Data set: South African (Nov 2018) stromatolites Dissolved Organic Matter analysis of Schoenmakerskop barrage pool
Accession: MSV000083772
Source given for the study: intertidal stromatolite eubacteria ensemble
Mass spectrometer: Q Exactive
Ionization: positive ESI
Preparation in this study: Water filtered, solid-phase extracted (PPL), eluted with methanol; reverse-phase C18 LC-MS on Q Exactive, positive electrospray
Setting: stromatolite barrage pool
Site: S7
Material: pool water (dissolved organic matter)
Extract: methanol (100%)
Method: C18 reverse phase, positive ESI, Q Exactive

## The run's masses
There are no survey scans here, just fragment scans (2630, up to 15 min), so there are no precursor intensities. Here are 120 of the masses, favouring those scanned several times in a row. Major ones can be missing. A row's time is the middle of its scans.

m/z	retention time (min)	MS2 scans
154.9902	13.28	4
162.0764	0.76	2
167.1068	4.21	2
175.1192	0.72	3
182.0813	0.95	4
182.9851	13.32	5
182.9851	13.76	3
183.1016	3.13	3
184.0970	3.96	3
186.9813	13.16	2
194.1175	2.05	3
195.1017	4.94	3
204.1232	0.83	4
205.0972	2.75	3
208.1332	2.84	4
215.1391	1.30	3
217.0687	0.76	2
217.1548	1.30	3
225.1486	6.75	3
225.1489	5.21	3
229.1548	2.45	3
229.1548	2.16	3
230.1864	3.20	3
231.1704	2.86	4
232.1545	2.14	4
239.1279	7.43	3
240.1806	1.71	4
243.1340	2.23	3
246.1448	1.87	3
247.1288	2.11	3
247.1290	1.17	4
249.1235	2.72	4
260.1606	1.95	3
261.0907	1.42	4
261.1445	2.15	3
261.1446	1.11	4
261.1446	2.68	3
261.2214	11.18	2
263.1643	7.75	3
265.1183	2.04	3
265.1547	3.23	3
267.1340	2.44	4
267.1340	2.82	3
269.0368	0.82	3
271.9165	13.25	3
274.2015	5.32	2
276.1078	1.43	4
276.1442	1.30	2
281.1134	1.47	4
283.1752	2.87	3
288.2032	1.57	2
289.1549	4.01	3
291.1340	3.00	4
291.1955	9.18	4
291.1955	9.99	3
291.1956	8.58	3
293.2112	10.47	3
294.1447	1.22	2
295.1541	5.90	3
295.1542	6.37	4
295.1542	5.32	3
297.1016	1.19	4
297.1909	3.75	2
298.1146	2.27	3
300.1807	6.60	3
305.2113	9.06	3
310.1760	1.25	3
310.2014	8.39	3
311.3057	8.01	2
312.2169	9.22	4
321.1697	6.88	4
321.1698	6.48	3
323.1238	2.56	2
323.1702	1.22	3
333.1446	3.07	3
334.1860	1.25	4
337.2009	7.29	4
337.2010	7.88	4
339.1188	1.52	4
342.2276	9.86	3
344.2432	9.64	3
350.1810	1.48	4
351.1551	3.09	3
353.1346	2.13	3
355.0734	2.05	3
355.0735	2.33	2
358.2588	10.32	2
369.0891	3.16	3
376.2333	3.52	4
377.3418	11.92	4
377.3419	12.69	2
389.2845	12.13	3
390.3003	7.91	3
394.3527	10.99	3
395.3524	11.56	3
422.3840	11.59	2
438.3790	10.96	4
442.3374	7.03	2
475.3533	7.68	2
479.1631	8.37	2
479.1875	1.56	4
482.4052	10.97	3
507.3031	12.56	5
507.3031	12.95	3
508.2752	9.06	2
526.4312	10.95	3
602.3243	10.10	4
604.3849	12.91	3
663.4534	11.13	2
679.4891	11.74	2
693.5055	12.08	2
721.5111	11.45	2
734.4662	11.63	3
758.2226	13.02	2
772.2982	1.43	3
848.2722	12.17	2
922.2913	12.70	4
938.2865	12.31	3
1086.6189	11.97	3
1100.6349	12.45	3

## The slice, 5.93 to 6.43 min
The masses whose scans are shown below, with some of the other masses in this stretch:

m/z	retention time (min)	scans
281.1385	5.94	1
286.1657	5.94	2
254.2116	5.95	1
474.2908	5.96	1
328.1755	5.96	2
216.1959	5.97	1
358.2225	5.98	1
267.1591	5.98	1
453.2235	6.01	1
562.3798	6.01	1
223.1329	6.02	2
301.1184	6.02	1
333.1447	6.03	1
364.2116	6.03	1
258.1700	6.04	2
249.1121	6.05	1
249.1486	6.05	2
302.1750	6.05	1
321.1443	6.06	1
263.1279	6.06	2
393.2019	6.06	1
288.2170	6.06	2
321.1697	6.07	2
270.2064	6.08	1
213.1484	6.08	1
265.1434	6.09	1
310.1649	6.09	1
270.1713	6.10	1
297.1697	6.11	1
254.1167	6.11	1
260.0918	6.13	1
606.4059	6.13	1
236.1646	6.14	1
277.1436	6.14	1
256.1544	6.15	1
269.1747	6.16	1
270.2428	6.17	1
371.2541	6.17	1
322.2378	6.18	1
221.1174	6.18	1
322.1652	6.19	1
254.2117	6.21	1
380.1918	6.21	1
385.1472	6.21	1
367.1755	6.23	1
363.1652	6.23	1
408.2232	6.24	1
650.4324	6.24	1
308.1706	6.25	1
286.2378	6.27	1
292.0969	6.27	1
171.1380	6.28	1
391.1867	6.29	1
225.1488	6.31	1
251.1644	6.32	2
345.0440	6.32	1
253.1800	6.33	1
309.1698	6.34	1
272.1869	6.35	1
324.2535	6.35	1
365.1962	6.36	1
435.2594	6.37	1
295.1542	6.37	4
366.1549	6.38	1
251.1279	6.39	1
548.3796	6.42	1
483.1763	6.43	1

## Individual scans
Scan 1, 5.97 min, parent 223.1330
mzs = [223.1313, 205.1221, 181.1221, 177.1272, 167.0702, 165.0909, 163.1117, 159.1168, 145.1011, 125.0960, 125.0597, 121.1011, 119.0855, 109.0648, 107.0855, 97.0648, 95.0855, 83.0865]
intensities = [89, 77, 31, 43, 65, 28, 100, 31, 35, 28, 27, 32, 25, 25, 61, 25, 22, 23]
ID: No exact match. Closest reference: 2-(6-hydroxy-6-methyloctyl)-2H-furan-5-one, CCC(C)(O)CCCCCC1C=CC(=O)O1 ([M+H-H2O]+ 209.1536), shifted by +13.9793 (+O -H2). That gives C13H19O3+. The scaffold is a hypothesis.
Peaks:
  95.0855 = C7H11+
  97.0648 = C6H9O+
  107.0855 = C8H11+
  109.0648 = C7H9O+
  119.0855 = C9H11+
  125.0597 = C7H9O2+ (loss of C6H10O)
  125.0960 = C8H13O+ (loss of C5H6O2)
  163.1117 = C11H15O+ (loss of C2H4O2)
  167.0702 = C9H11O3+ (loss of C4H8)
  177.1272 = C12H17O+ (loss of CH2O2)
  205.1221 = C13H17O2+ (loss of H2O)
  223.1313 = precursor

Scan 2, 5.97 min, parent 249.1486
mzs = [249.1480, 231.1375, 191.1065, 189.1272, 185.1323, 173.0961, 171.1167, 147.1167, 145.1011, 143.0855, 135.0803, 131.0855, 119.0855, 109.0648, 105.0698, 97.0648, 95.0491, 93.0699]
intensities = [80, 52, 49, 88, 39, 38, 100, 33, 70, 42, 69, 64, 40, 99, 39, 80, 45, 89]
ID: Composition C15H21O3+; not identified further.
Peaks:
  93.0699 = C7H9+
  95.0491 = C6H7O+
  97.0648 = C6H9O+
  105.0698 = C8H9+
  109.0648 = C7H9O+
  119.0855 = C9H11+
  131.0855 = C10H11+
  135.0803 = C9H11O+
  143.0855 = C11H11+
  147.1167 = C11H15+
  171.1167 = C13H15+ (loss of C2H6O3)
  173.0961 = C12H13O+ (loss of C3H8O2)
  185.1323 = C14H17+ (loss of CH2O2 + H2O)
  189.1272 = C13H17O+ (loss of C2H4O2)
  191.1065 = C12H15O2+ (loss of C3H6O)
  231.1375 = C15H19O2+ (loss of H2O)
  249.1480 = precursor

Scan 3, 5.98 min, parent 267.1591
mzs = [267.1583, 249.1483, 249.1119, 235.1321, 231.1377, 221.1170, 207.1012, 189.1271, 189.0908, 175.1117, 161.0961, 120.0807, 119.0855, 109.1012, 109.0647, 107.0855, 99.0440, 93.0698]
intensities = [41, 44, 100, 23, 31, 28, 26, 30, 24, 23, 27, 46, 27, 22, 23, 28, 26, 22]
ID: Mass differences fit H2O to 249.1483, CH4O to 235.1321, 2 H2O to 231.1377, C2H6O to 221.1170. Fragments with one fitting formula: 120.0807 C8H10N+, 119.0855 C9H11+, 109.1012 C8H13+, 109.0647 C7H9O+, 107.0855 C8H11+, 99.0440 C5H7O2+, 93.0698 C7H9+.

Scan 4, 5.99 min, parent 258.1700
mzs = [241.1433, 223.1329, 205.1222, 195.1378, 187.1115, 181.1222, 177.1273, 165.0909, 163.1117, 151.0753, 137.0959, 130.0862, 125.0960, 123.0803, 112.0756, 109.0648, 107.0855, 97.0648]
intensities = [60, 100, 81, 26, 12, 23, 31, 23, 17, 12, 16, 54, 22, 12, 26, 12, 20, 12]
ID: Composition C13H24NO4+; not identified further.
Peaks:
  97.0648 = C6H9O+
  107.0855 = C8H11+
  109.0648 = C7H9O+
  125.0960 = C8H13O+
  137.0959 = C9H13O+
  163.1117 = C11H15O+
  165.0909 = C10H13O2+
  177.1273 = C12H17O+
  181.1222 = C11H17O2+ (loss of C2H7NO2)
  187.1115 = C13H15O+
  195.1378 = C12H19O2+ (loss of CH5NO2)
  205.1222 = C13H17O2+ (loss of 2 H2O + NH3)
  223.1329 = C13H19O3+ (loss of H2O + NH3)
  241.1433 = C13H21O4+ (loss of NH3)

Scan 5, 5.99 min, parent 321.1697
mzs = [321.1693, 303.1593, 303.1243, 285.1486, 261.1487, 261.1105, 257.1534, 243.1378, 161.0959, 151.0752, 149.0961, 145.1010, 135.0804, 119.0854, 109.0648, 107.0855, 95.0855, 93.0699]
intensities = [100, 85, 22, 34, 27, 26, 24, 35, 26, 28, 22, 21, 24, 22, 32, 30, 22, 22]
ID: Composition C18H25O5+; not identified further.
Peaks:
  93.0699 = C7H9+
  95.0855 = C7H11+
  107.0855 = C8H11+
  109.0648 = C7H9O+
  119.0854 = C9H11+
  135.0804 = C9H11O+
  149.0961 = C10H13O+
  151.0752 = C9H11O2+
  161.0959 = C11H13O+
  243.1378 = C16H19O2+ (loss of C2H6O3)
  257.1534 = C17H21O2+ (loss of CH2O2 + H2O)
  261.1487 = C16H21O3+ (loss of C2H4O2)
  285.1486 = C18H21O3+ (loss of 2 H2O)
  303.1593 = C18H23O4+ (loss of H2O)
  321.1693 = precursor

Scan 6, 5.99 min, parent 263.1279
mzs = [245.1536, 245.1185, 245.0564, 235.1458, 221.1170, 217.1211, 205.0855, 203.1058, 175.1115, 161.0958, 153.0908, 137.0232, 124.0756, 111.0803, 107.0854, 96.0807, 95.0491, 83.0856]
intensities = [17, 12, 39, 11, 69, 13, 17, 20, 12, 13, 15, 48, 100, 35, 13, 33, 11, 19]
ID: Mass differences fit C2H2O to 221.1170, CH2O2 to 217.1211, C2H4O2 to 203.1058. Fragments with one fitting formula: 124.0756 C7H10NO+, 111.0803 C7H11O+, 107.0854 C8H11+, 96.0807 C6H10N+, 95.0491 C6H7O+, 83.0856 C6H11+.

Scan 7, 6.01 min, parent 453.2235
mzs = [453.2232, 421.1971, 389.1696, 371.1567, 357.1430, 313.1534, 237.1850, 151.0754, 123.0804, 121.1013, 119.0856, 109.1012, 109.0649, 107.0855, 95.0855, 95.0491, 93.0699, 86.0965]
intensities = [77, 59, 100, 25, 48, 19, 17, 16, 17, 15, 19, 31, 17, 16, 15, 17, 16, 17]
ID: Ion formula probably C22H33N2O8+. Another ion of the same compound would help confirm this.
Peaks:
  86.0965 = C5H12N+
  93.0699 = C7H9+
  95.0491 = C6H7O+
  95.0855 = C7H11+
  107.0855 = C8H11+
  109.0649 = C7H9O+
  109.1012 = C8H13+
  119.0856 = C9H11+
  151.0754 = C9H11O2+
  237.1850 = C15H25O2+
  371.1567 = C17H25NO8+•
  389.1696 = C20H25N2O6+
  421.1971 = C21H29N2O7+ (loss of CH4O)
  453.2232 = precursor

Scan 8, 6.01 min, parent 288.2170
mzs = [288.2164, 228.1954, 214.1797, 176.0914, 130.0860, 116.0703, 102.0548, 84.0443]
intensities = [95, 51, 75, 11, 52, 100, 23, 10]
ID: Composition C15H30NO4+; not identified further.
Peaks:
  84.0443 = C4H6NO+
  102.0548 = C4H8NO2+
  116.0703 = C5H10NO2+
  130.0860 = C6H12NO2+
  176.0914 = C7H14NO4+
  214.1797 = C12H24NO2+ (loss of C3H6O2)
  228.1954 = C13H26NO2+ (loss of C2H4O2)
  288.2164 = precursor

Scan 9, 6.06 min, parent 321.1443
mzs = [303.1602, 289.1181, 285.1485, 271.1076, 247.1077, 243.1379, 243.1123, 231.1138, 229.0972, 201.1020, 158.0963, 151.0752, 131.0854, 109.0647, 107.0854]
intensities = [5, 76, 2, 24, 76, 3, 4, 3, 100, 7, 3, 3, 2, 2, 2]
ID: Ion C16H21N2O5+, likely [M+H]+ of C16H20N2O5; structure open.
Peaks:
  201.1020 = C12H13N2O+
  229.0972 = C13H13N2O2+ (loss of C3H8O3)
  243.1123 = C14H15N2O2+ (loss of C2H6O3)
  247.1077 = C13H15N2O3+ (loss of C3H6O2)
  271.1076 = C15H15N2O3+
  289.1181 = C15H17N2O4+ (loss of CH4O)

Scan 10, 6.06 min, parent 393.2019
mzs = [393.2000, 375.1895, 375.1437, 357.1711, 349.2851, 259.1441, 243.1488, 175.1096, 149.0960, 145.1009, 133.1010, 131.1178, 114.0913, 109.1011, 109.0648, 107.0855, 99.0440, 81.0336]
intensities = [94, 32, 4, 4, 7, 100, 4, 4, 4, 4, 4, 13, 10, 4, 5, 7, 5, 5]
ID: [M+H]+ of C20H28N2O6; a weak lead is Hunanamycin A, Cc1cc2c3c(c1C)C(C)(C)CCn3c(=O)c(=O)n2CC(O)C(O)C(O)CO or something close to it.
Peaks:
  81.0336 = C5H5O+
  99.0440 = C5H7O2+
  107.0855 = C8H11+
  109.0648 = C7H9O+
  114.0913 = C6H12NO+
  131.1178 = C6H15N2O+
  259.1441 = C15H19N2O2+
  393.2000 = precursor
Ranked candidates for C20H28N2O6 [M+H]+:
  Hunanamycin A, Cc1cc2c3c(c1C)C(C)(C)CCn3c(=O)c(=O)n2CC(O)C(O)C(O)CO 0.42
  Cc1cc2nc(OCC(O)C(O)C(O)CO)c(=O)n3c2c(c1C)C(C)(C)CC3 0.06
  none of these 0.52

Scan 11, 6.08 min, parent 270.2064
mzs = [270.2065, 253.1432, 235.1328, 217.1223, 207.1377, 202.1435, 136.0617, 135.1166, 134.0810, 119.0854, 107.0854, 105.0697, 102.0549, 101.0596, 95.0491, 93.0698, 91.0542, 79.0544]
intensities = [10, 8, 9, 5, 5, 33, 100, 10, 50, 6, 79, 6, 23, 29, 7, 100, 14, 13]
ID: Ion formula probably C15H28NO3+.
Peaks:
  79.0544 = C6H7+
  91.0542 = C7H7+
  93.0698 = C7H9+
  95.0491 = C6H7O+
  101.0596 = C5H9O2+
  102.0549 = C4H8NO2+
  105.0697 = C8H9+
  107.0854 = C8H11+
  119.0854 = C9H11+
  134.0810 = C5H12NO3+
  135.1166 = C10H15+
  202.1435 = C10H20NO3+ (loss of C5H8)
  207.1377 = C13H19O2+
  270.2065 = precursor

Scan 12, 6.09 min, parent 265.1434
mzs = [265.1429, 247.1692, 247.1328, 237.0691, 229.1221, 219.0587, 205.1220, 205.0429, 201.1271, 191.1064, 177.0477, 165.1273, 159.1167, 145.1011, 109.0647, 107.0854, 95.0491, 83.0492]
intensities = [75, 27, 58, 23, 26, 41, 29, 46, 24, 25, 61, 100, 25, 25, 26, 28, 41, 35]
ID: Ion C15H21O4+, likely [M+H]+ of C15H20O4; structure open.
Peaks:
  83.0492 = C5H7O+
  95.0491 = C6H7O+
  107.0854 = C8H11+
  109.0647 = C7H9O+
  159.1167 = C12H15+
  165.1273 = C11H17O+
  191.1064 = C12H15O2+ (loss of C3H6O2)
  201.1271 = C14H17O+ (loss of CH2O2 + H2O)
  205.1220 = C13H17O2+ (loss of C2H4O2)
  229.1221 = C15H17O2+ (loss of 2 H2O)
  247.1328 = C15H19O3+ (loss of H2O)
  265.1429 = precursor

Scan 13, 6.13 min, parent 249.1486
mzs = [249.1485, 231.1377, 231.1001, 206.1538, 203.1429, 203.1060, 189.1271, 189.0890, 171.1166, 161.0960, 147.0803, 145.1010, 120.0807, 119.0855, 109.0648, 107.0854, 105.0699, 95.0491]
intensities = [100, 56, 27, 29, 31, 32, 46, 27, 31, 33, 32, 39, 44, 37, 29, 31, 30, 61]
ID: Mass differences fit H2O to 231.1377, CH2O2 to 203.1429, C2H6O to 203.1060, C2H4O2 to 189.1271. Fragments with one fitting formula: 171.1166 C13H15+, 119.0855 C9H11+, 109.0648 C7H9O+, 107.0854 C8H11+, 105.0699 C8H9+, 95.0491 C6H7O+.

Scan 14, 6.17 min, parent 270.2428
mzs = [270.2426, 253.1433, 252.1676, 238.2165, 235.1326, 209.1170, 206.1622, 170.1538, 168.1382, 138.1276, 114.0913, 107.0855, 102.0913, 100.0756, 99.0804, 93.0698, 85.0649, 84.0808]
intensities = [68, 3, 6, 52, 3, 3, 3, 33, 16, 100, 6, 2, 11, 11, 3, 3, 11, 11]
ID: Ion C16H32NO2+, likely [M+H]+ of C16H31NO2; structure open.
Peaks:
  84.0808 = C5H10N+
  85.0649 = C5H9O+
  100.0756 = C5H10NO+
  102.0913 = C5H12NO+
  114.0913 = C6H12NO+
  138.1276 = C9H16N+
  168.1382 = C10H18NO+
  170.1538 = C10H20NO+
  238.2165 = C15H28NO+ (loss of CH4O)
  270.2426 = precursor

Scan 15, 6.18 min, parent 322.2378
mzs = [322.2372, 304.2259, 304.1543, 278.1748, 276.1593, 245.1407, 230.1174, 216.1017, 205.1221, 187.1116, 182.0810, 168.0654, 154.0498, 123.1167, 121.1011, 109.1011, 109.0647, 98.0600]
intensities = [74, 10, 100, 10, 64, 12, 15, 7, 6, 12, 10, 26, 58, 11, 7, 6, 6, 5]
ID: Ion formula probably C19H32NO3+. A better scan would help confirm this.

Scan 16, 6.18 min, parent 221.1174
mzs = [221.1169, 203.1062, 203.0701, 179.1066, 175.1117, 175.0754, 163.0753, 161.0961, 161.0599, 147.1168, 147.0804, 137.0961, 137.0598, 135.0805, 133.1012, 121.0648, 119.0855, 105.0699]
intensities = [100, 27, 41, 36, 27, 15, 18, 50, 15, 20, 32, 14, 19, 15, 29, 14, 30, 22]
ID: Ion C13H17O3+, likely [M+H]+ of C13H16O3; structure open.
Peaks:
  105.0699 = C8H9+
  119.0855 = C9H11+
  121.0648 = C8H9O+
  135.0805 = C9H11O+ (loss of C4H6O2)
  137.0598 = C8H9O2+ (loss of C5H8O)
  137.0961 = C9H13O+ (loss of C4H4O2)
  147.0804 = C10H11O+ (loss of C3H6O2)
  147.1168 = C11H15+ (loss of C2H2O3)
  161.0599 = C10H9O2+ (loss of C3H8O)
  161.0961 = C11H13O+ (loss of C2H4O2)
  163.0753 = C10H11O2+ (loss of C3H6O)
  175.0754 = C11H11O2+ (loss of C2H6O)
  175.1117 = C12H15O+ (loss of CH2O2)
  179.1066 = C11H15O2+ (loss of C2H2O)
  203.1062 = C13H15O2+ (loss of H2O)
  221.1169 = precursor
Ranked candidates for C13H16O3 [M+H]+:
  CC(=O)C=CC12OC1(C)C=CC(=O)C2(C)C 0.20
  none of these 0.80

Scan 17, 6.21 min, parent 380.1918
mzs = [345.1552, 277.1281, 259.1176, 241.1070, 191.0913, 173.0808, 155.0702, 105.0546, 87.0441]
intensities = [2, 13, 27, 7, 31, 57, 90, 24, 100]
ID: Likely CC(O)CC(=O)OC(C)CC(=O)OC(C)CC(=O)OC(C)CC(=O)O (C16H26O9, [M+NH4]+). Likely class: Carboxylic acids and derivatives.
Peaks:
  87.0441 = C4H7O2+
  105.0546 = C4H9O3+
  155.0702 = C8H11O3+
  173.0808 = C8H13O4+
  191.0913 = C8H15O5+
  259.1176 = C12H19O6+
  277.1281 = C12H21O7+
Ranked candidates for C16H26O9 [M+NH4]+:
  CC(O)CC(=O)OC(C)CC(=O)OC(C)CC(=O)OC(C)CC(=O)O 0.71
  none of these 0.29

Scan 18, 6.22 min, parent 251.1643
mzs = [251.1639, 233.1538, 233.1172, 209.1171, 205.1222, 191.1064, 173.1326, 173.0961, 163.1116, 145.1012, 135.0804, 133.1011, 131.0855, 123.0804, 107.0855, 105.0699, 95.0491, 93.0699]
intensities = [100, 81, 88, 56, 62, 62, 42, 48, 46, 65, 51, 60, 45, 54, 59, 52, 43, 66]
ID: Ion C15H23O3+, likely [M+H]+ of C15H22O3; structure open.
Peaks:
  93.0699 = C7H9+
  95.0491 = C6H7O+
  105.0699 = C8H9+
  107.0855 = C8H11+
  131.0855 = C10H11+
  135.0804 = C9H11O+
  163.1116 = C11H15O+ (loss of C4H8O2)
  173.0961 = C12H13O+
  173.1326 = C13H17+ (loss of C2H6O3)
  191.1064 = C12H15O2+ (loss of C3H8O)
  205.1222 = C13H17O2+ (loss of C2H6O)
  209.1171 = C12H17O3+ (loss of C3H6)
  233.1538 = C15H21O2+ (loss of H2O)
  251.1639 = precursor

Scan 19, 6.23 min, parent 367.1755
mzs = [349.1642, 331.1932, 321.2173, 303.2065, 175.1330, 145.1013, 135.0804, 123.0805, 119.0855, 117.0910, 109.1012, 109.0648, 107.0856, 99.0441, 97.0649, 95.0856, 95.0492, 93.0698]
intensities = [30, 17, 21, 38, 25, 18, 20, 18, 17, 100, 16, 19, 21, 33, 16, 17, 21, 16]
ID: Ion C19H27O7+, likely [M+H]+ of C19H26O7; structure open.
Peaks:
  93.0698 = C7H9+
  95.0492 = C6H7O+
  95.0856 = C7H11+
  97.0649 = C6H9O+
  99.0441 = C5H7O2+
  107.0856 = C8H11+
  109.0648 = C7H9O+
  109.1012 = C8H13+
  117.0910 = C6H13O2+
  119.0855 = C9H11+
  135.0804 = C9H11O+
  175.1330 = C9H19O3+
  349.1642 = C19H25O6+ (loss of H2O)

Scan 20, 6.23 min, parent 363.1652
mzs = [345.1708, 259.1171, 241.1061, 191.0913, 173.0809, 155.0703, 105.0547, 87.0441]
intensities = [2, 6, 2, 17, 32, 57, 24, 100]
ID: Appears at about the same time as scan 17, and together they fit one molecule, C16H26O9, as [M+NH4]+ there and [M+H]+ here. Tentatively CC(O)CC(=O)OC(C)CC(=O)OC(C)CC(=O)OC(C)CC(=O)O (C16H26O9, [M+H]+). Likely class: Carboxylic acids and derivatives.
Peaks:
  87.0441 = C4H7O2+
  105.0547 = C4H9O3+
  155.0703 = C8H11O3+
  173.0809 = C8H13O4+
  191.0913 = C8H15O5+
  259.1171 = C12H19O6+
Ranked candidates for C16H26O9 [M+H]+:
  CC(O)CC(=O)OC(C)CC(=O)OC(C)CC(=O)OC(C)CC(=O)O 0.64
  none of these 0.36

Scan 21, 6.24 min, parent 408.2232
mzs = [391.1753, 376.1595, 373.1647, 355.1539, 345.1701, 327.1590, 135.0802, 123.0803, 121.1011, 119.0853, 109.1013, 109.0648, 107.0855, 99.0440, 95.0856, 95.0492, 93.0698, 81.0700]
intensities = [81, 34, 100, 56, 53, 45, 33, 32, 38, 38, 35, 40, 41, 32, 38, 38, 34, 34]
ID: Composition C18H34NO9+; not identified further. A better scan would help confirm this.
Peaks:
  81.0700 = C6H9+
  93.0698 = C7H9+
  95.0492 = C6H7O+
  95.0856 = C7H11+
  99.0440 = C5H7O2+
  107.0855 = C8H11+
  109.0648 = C7H9O+
  109.1013 = C8H13+
  119.0853 = C9H11+
  135.0802 = C9H11O+

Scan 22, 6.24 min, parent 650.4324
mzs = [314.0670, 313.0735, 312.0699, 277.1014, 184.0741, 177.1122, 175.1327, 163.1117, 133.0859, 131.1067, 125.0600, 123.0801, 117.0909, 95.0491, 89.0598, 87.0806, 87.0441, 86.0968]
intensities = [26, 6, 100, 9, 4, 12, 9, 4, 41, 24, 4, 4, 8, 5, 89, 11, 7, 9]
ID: Ion formula probably C29H64NO14+. A better scan would help confirm this.
Peaks:
  87.0441 = C4H7O2+
  87.0806 = C5H11O+
  89.0598 = C4H9O2+
  95.0491 = C6H7O+
  117.0909 = C6H13O2+
  125.0600 = C7H9O2+
  131.1067 = C7H15O2+
  163.1117 = C11H15O+
  175.1327 = C9H19O3+
  177.1122 = C8H17O4+
Ranked candidates for C29H60O14 [M+NH4]+:
  CCCOCCOCCOCCOCCOCCOCCOCCOCCOCCOCCOCCOCCOCCO (in silico) 0.06
  CC(C)OCCOCCOCCOCCOCCOCCOCCOCCOCCOCCOCCOCCOCCO (in silico) 0.04
  none of these 0.90

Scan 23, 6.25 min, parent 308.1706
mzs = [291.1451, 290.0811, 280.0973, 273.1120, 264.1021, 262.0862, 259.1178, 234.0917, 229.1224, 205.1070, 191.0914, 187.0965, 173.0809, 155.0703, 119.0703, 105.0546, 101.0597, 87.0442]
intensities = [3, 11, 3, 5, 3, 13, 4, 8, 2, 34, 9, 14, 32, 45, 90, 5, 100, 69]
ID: Tentatively COC(=O)CC(C)OC(=O)CC(C)OC(=O)CC(C)O (C13H22O7, [M+NH4]+). Likely class: Carboxylic acids and derivatives.
Peaks:
  87.0442 = C4H7O2+
  101.0597 = C5H9O2+
  105.0546 = C4H9O3+
  119.0703 = C5H11O3+
  155.0703 = C8H11O3+
  173.0809 = C8H13O4+
  187.0965 = C9H15O4+
  191.0914 = C8H15O5+
  205.1070 = C9H17O5+
  259.1178 = C12H19O6+
Ranked candidates for C13H22O7 [M+NH4]+:
  COC(=O)CC(C)OC(=O)CC(C)OC(=O)CC(C)O 0.51
  none of these 0.49

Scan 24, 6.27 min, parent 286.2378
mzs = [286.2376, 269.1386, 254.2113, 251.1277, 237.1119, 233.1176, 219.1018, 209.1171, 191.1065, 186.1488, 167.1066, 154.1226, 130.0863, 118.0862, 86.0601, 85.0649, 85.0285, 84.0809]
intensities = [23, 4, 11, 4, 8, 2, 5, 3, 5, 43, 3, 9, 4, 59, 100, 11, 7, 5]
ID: Ion C16H32NO3+, likely [M+H]+ of C16H31NO3; structure open.
Peaks:
  84.0809 = C5H10N+
  85.0285 = C4H5O2+
  85.0649 = C5H9O+
  86.0601 = C4H8NO+
  118.0862 = C5H12NO2+
  154.1226 = C9H16NO+
  186.1488 = C10H20NO2+
  254.2113 = C15H28NO2+ (loss of CH4O)
  286.2376 = precursor

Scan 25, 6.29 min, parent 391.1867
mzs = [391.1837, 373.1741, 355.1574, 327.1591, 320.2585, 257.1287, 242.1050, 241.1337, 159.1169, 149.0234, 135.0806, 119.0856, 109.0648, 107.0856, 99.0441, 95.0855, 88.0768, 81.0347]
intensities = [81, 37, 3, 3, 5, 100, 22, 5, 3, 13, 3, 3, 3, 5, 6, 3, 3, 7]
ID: Fragments with one fitting formula: 107.0856 C8H11+, 99.0441 C5H7O2+.

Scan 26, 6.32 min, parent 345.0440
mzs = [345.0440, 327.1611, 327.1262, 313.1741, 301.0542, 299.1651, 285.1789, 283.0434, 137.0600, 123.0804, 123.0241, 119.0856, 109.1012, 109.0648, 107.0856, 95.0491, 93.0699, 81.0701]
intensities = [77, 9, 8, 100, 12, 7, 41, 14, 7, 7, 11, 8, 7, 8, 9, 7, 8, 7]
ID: Ion formula probably C17H11ClFN2O3+. A better scan would help confirm this.

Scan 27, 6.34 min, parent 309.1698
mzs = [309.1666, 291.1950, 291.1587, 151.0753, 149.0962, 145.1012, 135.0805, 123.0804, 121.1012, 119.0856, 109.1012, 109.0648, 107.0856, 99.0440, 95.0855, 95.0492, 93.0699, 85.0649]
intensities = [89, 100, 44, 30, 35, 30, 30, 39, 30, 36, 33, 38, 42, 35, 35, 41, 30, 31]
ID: Ion C17H25O5+, likely [M+H]+ of C17H24O5; structure open.
Peaks:
  85.0649 = C5H9O+
  93.0699 = C7H9+
  95.0492 = C6H7O+
  95.0855 = C7H11+
  99.0440 = C5H7O2+
  107.0856 = C8H11+
  109.0648 = C7H9O+
  109.1012 = C8H13+
  119.0856 = C9H11+
  135.0805 = C9H11O+
  149.0962 = C10H13O+
  151.0753 = C9H11O2+
  291.1587 = C17H23O4+ (loss of H2O)
  309.1666 = precursor

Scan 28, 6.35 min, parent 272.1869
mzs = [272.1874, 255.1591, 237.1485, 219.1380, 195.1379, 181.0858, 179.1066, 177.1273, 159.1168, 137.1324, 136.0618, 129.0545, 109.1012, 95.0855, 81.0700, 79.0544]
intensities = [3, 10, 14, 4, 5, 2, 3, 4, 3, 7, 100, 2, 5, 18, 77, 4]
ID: Ion formula probably C15H22N5+.
Peaks:
  81.0700 = C6H9+
  95.0855 = C7H11+
  109.1012 = C8H13+
  136.0618 = C5H6N5+
  137.1324 = C10H17+
  272.1874 = precursor

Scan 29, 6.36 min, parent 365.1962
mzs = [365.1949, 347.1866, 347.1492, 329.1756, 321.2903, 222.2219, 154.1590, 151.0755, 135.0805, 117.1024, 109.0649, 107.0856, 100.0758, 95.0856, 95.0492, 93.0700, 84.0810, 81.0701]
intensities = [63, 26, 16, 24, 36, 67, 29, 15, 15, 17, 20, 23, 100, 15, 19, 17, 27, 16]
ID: Mass differences fit 2 H2O to 329.1756. Fragments with one fitting formula: 154.1590 C10H20N+, 151.0755 C9H11O2+, 135.0805 C9H11O+, 117.1024 C5H13N2O+, 109.0649 C7H9O+, 107.0856 C8H11+, 100.0758 C5H10NO+, 95.0856 C7H11+, 95.0492 C6H7O+, 93.0700 C7H9+, 84.0810 C5H10N+, 81.0701 C6H9+.

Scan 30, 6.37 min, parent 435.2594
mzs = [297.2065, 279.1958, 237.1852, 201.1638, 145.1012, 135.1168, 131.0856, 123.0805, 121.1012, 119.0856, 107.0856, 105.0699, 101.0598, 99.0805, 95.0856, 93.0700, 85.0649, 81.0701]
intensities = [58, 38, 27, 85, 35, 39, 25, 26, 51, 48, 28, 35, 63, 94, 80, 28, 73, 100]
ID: Fragments with one fitting formula: 135.1168 C10H15+, 131.0856 C10H11+, 119.0856 C9H11+, 107.0856 C8H11+, 105.0699 C8H9+, 101.0598 C5H9O2+, 99.0805 C6H11O+, 95.0856 C7H11+, 93.0700 C7H9+, 85.0649 C5H9O+, 81.0701 C6H9+.

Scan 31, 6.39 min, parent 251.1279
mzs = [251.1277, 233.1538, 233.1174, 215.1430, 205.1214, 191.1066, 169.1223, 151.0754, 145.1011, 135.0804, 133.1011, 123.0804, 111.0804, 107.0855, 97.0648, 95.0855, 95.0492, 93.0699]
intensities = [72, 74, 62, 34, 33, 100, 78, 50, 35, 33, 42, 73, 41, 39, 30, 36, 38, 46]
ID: Ion C14H19O4+, likely [M+H]+ of C14H18O4; structure open.
Peaks:
  93.0699 = C7H9+
  95.0492 = C6H7O+
  95.0855 = C7H11+
  97.0648 = C6H9O+
  107.0855 = C8H11+
  111.0804 = C7H11O+
  135.0804 = C9H11O+
  151.0754 = C9H11O2+
  169.1223 = C10H17O2+ (loss of C4H2O2)
  191.1066 = C12H15O2+ (loss of C2H4O2)
  205.1214 = C13H17O2+ (loss of CH2O2)
  233.1174 = C14H17O3+ (loss of H2O)
  251.1277 = precursor

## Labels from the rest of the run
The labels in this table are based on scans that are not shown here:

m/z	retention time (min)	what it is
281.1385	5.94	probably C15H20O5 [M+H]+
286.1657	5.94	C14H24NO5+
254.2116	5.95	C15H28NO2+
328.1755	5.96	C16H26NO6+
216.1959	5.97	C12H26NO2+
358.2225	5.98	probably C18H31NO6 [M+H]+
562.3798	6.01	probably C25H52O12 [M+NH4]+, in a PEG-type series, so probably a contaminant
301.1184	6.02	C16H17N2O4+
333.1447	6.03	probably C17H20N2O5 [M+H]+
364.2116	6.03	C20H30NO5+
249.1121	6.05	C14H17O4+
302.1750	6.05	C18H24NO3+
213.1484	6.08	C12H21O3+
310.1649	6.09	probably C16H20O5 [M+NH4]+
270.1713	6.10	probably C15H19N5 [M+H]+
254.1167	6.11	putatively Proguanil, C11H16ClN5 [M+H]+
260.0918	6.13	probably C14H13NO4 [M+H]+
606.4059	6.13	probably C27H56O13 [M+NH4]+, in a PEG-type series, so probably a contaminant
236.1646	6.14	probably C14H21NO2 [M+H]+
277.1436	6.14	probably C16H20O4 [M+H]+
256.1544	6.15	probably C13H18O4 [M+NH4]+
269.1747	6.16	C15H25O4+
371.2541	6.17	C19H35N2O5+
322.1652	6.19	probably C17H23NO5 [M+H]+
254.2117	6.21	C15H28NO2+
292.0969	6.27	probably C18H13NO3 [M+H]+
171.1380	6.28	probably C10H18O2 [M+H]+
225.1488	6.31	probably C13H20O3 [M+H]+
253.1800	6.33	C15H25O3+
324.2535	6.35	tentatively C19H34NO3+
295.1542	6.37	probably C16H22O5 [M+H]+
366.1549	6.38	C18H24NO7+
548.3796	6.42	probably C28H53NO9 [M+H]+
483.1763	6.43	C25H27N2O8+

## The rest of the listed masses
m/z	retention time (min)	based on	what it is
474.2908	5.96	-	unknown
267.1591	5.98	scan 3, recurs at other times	unknown (perhaps background, or a peak's tail)
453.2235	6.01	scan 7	tentatively C22H33N2O8+
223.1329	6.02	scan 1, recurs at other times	C13H19O3+ (perhaps background, or a peak's tail)
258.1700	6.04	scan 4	C13H24NO4+
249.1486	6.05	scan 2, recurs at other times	C15H21O3+ (perhaps background, or a peak's tail)
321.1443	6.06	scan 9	probably C16H20N2O5 [M+H]+
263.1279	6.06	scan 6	unknown
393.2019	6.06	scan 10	tentatively Hunanamycin A or an isomer, C20H28N2O6 [M+H]+
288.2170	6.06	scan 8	C15H30NO4+
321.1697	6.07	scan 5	C18H25O5+
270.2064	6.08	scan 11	tentatively C15H28NO3+
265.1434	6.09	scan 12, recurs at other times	probably C15H20O4 [M+H]+ (perhaps background, or a peak's tail)
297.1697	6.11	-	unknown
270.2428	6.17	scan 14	probably C16H31NO2 [M+H]+
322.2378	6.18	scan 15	tentatively C19H32NO3+
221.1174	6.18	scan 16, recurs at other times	probably C13H16O3 [M+H]+ (perhaps background, or a peak's tail)
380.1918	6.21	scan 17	likely CC(O)CC(=O)OC(C)CC(=O)OC(C)CC(=O)OC(C)CC(=O)O, C16H26O9 [M+NH4]+
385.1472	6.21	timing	probably [M+Na]+ of the molecule that gives 380.1918 (C16H26O9)
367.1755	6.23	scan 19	probably C19H26O7 [M+H]+
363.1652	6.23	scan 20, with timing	probably [M+H]+ of the molecule that gives 380.1918 (C16H26O9)
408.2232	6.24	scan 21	probably C18H34NO9+
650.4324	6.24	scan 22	tentatively C29H64NO14+, in a PEG-type series, so probably a contaminant
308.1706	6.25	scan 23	tentatively COC(=O)CC(C)OC(=O)CC(C)OC(=O)CC(C)O, C13H22O7 [M+NH4]+
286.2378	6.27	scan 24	probably C16H31NO3 [M+H]+
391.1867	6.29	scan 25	unknown
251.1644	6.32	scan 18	probably C15H22O3 [M+H]+
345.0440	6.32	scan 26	tentatively C17H11ClFN2O3+
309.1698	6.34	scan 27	probably C17H24O5 [M+H]+
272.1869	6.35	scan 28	tentatively C15H22N5+
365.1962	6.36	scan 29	unknown
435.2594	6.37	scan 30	unknown
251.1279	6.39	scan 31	probably C14H18O4 [M+H]+

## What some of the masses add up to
- At 6.21 min, 3 masses probably come from one molecule, likely CC(O)CC(=O)OC(C)CC(=O)OC(C)CC(=O)OC(C)CC(=O)O (C16H26O9): 380.1918 [M+NH4]+, 363.1652 [M+H]+ and 385.1472 [M+Na]+.